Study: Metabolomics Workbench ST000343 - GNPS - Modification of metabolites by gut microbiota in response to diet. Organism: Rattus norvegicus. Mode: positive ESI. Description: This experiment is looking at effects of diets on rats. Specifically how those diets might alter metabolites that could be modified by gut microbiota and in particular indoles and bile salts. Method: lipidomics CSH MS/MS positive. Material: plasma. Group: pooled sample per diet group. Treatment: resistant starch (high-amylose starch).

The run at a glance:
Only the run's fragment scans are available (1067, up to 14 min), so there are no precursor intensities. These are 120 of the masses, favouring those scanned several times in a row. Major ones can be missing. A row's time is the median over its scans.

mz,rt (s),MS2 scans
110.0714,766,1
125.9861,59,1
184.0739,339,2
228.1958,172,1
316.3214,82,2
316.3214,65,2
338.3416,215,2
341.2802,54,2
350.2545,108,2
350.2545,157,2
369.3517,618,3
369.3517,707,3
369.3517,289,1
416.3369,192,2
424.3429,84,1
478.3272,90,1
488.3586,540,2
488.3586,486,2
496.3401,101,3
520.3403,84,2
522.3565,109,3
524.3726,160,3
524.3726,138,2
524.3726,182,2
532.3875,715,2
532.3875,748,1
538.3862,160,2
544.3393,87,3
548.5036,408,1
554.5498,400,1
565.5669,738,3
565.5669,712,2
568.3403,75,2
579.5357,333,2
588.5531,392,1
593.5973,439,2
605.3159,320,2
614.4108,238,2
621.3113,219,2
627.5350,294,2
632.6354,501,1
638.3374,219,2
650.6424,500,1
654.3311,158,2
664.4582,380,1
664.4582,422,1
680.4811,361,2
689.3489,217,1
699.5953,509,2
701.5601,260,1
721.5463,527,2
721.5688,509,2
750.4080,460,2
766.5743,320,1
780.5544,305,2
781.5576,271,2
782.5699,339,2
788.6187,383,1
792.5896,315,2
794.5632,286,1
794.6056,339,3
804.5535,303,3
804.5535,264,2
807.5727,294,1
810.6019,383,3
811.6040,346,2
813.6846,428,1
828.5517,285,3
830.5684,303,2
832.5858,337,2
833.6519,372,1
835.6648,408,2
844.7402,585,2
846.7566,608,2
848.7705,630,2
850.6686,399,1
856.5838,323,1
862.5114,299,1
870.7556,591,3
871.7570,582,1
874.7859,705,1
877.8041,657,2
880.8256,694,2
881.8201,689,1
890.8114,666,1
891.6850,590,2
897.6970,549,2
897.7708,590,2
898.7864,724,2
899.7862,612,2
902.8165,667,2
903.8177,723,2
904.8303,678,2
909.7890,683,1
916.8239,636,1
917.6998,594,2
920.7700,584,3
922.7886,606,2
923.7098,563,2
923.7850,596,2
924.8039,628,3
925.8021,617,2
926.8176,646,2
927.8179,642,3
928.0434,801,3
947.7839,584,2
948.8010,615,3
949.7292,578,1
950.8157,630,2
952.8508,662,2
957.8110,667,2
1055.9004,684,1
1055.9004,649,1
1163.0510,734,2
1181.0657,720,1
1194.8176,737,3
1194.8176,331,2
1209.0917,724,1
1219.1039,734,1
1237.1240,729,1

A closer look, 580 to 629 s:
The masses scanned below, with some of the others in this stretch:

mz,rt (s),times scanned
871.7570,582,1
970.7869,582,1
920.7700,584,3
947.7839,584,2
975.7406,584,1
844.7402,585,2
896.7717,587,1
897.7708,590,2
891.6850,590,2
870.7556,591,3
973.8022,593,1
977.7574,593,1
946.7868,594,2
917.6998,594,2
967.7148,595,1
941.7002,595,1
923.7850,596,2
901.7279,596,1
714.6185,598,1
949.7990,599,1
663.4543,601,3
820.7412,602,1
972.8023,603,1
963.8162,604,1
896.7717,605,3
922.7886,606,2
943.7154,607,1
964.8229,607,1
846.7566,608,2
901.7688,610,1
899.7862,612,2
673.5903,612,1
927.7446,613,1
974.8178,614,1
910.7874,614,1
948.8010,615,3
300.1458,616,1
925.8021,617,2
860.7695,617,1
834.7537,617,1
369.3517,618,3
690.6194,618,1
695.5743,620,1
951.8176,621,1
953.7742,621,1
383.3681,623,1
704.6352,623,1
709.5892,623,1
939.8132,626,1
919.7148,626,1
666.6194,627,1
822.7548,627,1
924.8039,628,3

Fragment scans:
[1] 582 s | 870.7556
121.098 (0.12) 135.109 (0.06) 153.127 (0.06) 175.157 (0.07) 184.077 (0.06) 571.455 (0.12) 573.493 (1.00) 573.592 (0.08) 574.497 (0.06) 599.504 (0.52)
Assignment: The ion is C55H100NO6+. Likely class: Glycerolipids.
Peaks:
  153.127 = C10H17O+
  599.504 = C39H67O4+

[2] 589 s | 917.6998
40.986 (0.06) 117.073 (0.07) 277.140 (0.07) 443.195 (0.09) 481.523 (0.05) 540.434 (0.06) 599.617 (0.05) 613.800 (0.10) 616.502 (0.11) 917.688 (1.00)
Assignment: The ion is C57H98KO6+. Another ion of the same compound would help confirm this.

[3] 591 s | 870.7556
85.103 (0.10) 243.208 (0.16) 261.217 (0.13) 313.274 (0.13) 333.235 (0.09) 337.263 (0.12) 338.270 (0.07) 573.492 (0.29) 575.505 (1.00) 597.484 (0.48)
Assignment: The ion is C55H100NO6+.

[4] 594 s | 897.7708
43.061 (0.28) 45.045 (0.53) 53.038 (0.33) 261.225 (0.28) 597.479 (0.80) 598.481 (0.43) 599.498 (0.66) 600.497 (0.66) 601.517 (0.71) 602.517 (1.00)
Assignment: The ion is C57H102NO6+. The selected precursor is its M+1 isotope peak.

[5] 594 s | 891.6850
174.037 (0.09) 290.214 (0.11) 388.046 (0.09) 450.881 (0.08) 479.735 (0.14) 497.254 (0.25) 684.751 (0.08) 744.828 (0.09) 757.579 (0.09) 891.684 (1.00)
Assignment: The ion is C55H96KO6+. Another ion of the same compound would help confirm this.

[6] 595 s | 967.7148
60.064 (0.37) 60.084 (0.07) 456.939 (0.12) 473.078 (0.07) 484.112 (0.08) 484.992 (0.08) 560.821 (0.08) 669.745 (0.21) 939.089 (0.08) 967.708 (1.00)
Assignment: The ion is C61H100KO6+. Another ion of the same compound would help confirm this.

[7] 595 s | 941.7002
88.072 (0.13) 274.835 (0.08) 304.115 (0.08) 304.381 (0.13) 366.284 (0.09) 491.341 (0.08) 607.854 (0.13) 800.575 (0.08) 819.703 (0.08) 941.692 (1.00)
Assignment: The ion is C59H98KO6+. Another ion of the same compound would help confirm this.

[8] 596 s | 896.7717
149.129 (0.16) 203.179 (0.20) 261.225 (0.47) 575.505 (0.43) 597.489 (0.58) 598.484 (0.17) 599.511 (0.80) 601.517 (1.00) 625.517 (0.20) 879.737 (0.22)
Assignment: The ion is C57H102NO6+. Likely class: Glycerolipids.
Peaks:
  203.179 = C15H23+
  575.505 = C40H65NO+•
  601.517 = C39H69O4+
  625.517 = C41H69O4+

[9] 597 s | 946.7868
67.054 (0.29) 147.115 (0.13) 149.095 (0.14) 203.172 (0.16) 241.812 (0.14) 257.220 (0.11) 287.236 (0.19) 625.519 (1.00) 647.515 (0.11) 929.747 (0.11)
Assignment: The ion is C61H104NO6+. Likely class: Glycerolipids.
Peaks:
  67.054 = C5H7+
  149.095 = C10H13O+
  287.236 = C20H31O+

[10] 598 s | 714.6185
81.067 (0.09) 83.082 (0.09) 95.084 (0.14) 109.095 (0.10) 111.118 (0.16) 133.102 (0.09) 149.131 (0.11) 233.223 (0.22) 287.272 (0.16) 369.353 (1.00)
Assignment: Level 3: CE 22:6 | C49H76O2 | [M+NH4]+.
Peaks:
  95.084 = C7H11+
  149.131 = C11H17+
  287.272 = C21H35+

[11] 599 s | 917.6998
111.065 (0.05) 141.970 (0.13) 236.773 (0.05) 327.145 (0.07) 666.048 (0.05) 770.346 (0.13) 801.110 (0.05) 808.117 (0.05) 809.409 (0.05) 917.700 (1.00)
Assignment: The ion is C57H98KO6+. Another ion of the same compound would help confirm this.

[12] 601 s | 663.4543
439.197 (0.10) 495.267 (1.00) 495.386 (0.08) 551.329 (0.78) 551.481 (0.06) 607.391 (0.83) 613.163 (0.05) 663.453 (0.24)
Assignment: The ion is C42H64O4P+. Likely class: Organic phosphoric acids and derivatives. A better scan would help confirm this.
Peaks:
  551.329 = C34H48O4P+
  607.391 = C38H56O4P+
  663.453 = precursor

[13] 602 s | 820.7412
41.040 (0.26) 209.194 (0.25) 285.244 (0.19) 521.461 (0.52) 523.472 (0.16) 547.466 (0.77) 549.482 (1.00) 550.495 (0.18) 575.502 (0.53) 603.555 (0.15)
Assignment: The ion is C51H98NO6+. Much of the strong signal is not assigned to this ion.

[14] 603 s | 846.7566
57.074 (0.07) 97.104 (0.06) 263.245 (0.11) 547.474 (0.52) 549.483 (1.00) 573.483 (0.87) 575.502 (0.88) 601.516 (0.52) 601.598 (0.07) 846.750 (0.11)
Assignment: Level 3: TG 50:3 | C53H96O6 | [M+NH4]+.
Peaks:
  575.502 = C37H67O4+
  601.516 = C39H69O4+
  846.750 = precursor

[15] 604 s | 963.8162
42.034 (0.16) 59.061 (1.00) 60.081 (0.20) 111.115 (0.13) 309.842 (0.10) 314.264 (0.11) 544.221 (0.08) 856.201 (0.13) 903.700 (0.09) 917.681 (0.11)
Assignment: Tentative composition C61H107N2O6+. Another ion of the same compound would help confirm this.

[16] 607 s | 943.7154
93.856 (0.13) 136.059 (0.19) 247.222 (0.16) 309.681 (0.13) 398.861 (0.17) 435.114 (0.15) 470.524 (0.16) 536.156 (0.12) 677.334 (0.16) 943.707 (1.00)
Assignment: The ion is C59H100KO6+. Another ion of the same compound would help confirm this. Much of the strong signal is not assigned to this ion.

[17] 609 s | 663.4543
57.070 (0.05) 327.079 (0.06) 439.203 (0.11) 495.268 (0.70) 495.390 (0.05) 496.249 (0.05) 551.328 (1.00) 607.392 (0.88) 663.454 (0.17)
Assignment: Likely Tris(2,4-di-tert-butylphenyl)phosphate, CC(C)(C)c1ccc(OP(=O)(Oc2ccc(C(C)(C)C)cc2C(C)(C)C)Oc2ccc(C(C)(C)C)cc2C(C)(C)C)c(C(C)(C)C)c1 (C42H63O4P, [M+H]+).

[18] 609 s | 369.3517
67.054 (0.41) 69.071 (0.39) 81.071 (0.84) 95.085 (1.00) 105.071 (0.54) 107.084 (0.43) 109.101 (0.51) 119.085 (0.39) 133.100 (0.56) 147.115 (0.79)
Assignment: The ion is C27H45+. A better scan would help confirm this.
Peaks:
  67.054 = C5H7+
  95.085 = C7H11+
  107.084 = C8H11+
  109.101 = C8H13+
  119.085 = C9H11+
  133.100 = C10H13+

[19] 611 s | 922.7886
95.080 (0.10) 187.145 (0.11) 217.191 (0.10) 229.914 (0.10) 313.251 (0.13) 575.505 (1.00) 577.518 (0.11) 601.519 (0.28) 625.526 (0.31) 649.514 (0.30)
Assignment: The ion is C59H104NO6+. Likely class: Glycerolipids.
Peaks:
  313.251 = C22H33O+
  575.505 = C40H65NO+•
  577.518 = C37H69O4+
  601.519 = C39H69O4+

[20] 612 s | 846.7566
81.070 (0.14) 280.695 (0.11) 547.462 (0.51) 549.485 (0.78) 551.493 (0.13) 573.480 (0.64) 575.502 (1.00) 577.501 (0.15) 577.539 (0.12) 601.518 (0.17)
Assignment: Tentative composition C53H100NO6+.
Peaks:
  81.070 = C6H9+
  549.485 = C35H65O4+
  575.502 = C37H67O4+
  601.518 = C39H69O4+

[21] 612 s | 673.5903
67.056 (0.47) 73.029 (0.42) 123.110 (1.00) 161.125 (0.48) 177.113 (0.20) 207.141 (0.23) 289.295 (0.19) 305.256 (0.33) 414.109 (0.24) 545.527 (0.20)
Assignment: Tentative composition C47H77O2+. A better scan would help confirm this. Much of the strong signal is not assigned to this ion.

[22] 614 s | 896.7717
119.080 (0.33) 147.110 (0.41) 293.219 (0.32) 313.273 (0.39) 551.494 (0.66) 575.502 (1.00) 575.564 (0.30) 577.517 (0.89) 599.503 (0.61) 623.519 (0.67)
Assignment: The ion is C57H102NO6+.

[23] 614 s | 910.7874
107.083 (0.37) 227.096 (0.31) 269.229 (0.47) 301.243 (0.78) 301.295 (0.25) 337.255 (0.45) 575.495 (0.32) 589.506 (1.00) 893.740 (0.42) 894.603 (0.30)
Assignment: The ion is C58H104NO6+. Much of the strong signal is not assigned to this ion.

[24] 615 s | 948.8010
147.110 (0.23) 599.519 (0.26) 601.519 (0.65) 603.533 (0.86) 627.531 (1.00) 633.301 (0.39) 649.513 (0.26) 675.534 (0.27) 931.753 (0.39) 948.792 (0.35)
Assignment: [M+NH4]+ of TG 58:8, C61H102O6 (rule-based lipid annotation). Only the total of carbons and double bonds is known.
Peaks:
  599.519 = C43H67O+
  601.519 = C39H69O4+
  603.533 = C39H71O4+
  627.531 = C41H71O4+
  675.534 = C45H71O4+
  948.792 = precursor

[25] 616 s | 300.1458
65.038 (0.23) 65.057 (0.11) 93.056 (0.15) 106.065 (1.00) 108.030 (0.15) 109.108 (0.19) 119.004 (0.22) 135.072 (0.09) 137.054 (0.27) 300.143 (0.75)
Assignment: Small ions: 106.065 C7H8N+, 65.038 C5H5+.

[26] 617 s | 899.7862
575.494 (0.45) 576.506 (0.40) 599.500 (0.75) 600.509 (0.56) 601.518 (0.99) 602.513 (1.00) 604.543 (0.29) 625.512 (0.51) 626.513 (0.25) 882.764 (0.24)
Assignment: Tentative composition C57H104NO6+. Likely class: Glycerolipids. The selected precursor is its M+1 isotope peak.

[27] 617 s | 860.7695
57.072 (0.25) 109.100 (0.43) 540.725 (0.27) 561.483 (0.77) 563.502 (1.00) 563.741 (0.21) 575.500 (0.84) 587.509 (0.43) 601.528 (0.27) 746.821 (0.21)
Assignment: The ion is C54H102NO6+.

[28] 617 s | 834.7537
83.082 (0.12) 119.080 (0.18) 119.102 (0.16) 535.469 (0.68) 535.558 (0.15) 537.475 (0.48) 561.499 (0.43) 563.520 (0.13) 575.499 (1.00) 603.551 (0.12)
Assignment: The ion is C52H100NO6+. Likely class: Glycerolipids.
Peaks:
  535.469 = C34H63O4+
  575.499 = C37H67O4+

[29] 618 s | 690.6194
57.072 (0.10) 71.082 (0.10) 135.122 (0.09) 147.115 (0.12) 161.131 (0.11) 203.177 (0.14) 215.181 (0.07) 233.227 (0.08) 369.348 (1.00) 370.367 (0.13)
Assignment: The ion is C47H80NO2+. Much of the strong signal is not assigned to this ion.

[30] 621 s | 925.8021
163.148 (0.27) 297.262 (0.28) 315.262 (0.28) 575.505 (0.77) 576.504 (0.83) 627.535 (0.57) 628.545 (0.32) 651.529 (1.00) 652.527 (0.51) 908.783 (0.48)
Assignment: Tentative composition C59H106NO6+. The selected precursor is its M+1 isotope peak.

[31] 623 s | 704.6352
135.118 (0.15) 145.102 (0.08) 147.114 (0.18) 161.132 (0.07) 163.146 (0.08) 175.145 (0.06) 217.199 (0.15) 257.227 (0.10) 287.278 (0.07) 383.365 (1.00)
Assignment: [M+NH4]+ of C48H78O2; probably SE 28:1/20:4, CCC=CCC=CCC=CCC=CCCCCCCC(=O)OC1CCC2(C)C(=CCC3C2CCC2(C)C(C(C)CCC(C)C(C)C)CCC32)C1 or a near isomer. Likely class: Steroids and steroid derivatives.
Peaks:
  145.102 = C11H13+
  161.132 = C12H17+
  383.365 = C28H47+
Chance of each structure for C48H78O2 [M+NH4]+:
  SE 28:1/20:4, CCC=CCC=CCC=CCC=CCCCCCCC(=O)OC1CCC2(C)C(=CCC3C2CCC2(C)C(C(C)CCC(C)C(C)C)CCC32)C1 (0.24)
  CCCCCC=CCC=CCC=CCCCCCCC(=O)OC1CCC2(C)C(=CCC3C2CCC2(C)C(C(C)C=CC(C)C(C)C)CCC32)C1 (0.21)
  CCC=CCC=CCC=CCC=CCCCCCC(=O)OC1CCC2(C)C(=CCC3C2CCC2(C)C(C(C)CCC(CC)C(C)C)CCC32)C1 (0.08)
  CCC=CCC=CCC=CCCCCCCCCC(=O)OC1CCC2(C)C(=CCC3C2CCC2(C)C(C(C)C=CC(CC)C(C)C)CCC32)C1 (0.03)
  other (0.44)

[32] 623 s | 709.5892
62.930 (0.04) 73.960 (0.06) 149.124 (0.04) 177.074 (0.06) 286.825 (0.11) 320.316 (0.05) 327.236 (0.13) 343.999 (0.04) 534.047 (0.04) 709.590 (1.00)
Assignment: Comes out with scan 31, and together they fit one molecule, C48H78O2, as [M+NH4]+ there and [M+Na]+ here. That would make the ion C48H78NaO2+.

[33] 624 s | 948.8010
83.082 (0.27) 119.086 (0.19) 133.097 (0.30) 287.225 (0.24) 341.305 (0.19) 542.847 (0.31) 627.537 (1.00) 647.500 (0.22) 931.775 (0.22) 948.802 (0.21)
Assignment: The ion is C61H106NO6+.

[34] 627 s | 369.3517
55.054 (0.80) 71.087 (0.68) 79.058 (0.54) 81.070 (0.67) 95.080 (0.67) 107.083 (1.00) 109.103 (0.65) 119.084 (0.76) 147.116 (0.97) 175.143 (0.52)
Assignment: The ion is C27H45+. Much of the strong signal is not assigned to this ion.

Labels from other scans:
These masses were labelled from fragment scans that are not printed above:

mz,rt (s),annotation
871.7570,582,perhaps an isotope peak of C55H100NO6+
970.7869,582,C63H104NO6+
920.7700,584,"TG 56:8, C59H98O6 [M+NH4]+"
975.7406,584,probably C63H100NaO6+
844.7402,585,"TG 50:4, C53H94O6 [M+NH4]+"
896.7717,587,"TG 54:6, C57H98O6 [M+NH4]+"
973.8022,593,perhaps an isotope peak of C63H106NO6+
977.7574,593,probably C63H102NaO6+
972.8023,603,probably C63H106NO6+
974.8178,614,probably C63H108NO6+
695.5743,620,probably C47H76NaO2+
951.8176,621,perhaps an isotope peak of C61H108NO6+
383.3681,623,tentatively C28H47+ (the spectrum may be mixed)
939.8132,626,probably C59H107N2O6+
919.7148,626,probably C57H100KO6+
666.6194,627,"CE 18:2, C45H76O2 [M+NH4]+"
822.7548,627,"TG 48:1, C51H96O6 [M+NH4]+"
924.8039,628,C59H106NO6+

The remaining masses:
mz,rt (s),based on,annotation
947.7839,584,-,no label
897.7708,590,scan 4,perhaps an isotope peak of C57H102NO6+
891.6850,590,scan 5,probably C55H96KO6+
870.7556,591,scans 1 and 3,C55H100NO6+
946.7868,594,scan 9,C61H104NO6+
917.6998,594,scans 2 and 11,probably C57H98KO6+
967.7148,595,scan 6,probably C61H100KO6+
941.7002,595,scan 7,probably C59H98KO6+
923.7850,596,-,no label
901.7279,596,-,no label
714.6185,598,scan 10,"CE 22:6, C49H76O2 [M+NH4]+"
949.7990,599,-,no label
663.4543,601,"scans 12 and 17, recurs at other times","likely Tris(2,4-di-tert-butylphenyl)phosphate, C42H63O4P [M+H]+, usually a lab contaminant (perhaps background, or a peak's tail)"
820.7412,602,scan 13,probably C51H98NO6+ (the spectrum may be mixed)
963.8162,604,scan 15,tentatively C61H107N2O6+
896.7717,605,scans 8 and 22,C57H102NO6+
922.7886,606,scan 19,C59H104NO6+
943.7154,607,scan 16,probably C59H100KO6+ (the spectrum may be mixed)
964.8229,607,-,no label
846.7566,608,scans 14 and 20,"TG 50:3, C53H96O6 [M+NH4]+"
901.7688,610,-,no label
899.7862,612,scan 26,perhaps an isotope peak of C57H104NO6+
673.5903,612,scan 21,tentatively C47H77O2+ (the spectrum may be mixed)
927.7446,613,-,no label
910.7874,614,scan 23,probably C58H104NO6+ (the spectrum may be mixed)
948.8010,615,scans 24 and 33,"TG 58:8, C61H102O6 [M+NH4]+"
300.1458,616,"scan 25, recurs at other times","no label (perhaps background, or a peak's tail)"
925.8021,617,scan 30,perhaps an isotope peak of C59H106NO6+
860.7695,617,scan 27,probably C54H102NO6+
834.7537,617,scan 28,C52H100NO6+
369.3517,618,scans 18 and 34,probably C27H45+
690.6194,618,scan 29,probably C47H80NO2+ (the spectrum may be mixed)
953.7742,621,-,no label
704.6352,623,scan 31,"likely SE 28:1/20:4 or an isomer, C48H78O2 [M+NH4]+"
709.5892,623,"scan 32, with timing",probably [M+Na]+ of the molecule that gives 704.6352 (likely SE 28:1/20:4 or an isomer)

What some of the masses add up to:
- At 623 s, 2 masses probably come from one molecule, likely SE 28:1/20:4 or an isomer (C48H78O2): 704.6352 [M+NH4]+ and 709.5892 [M+Na]+.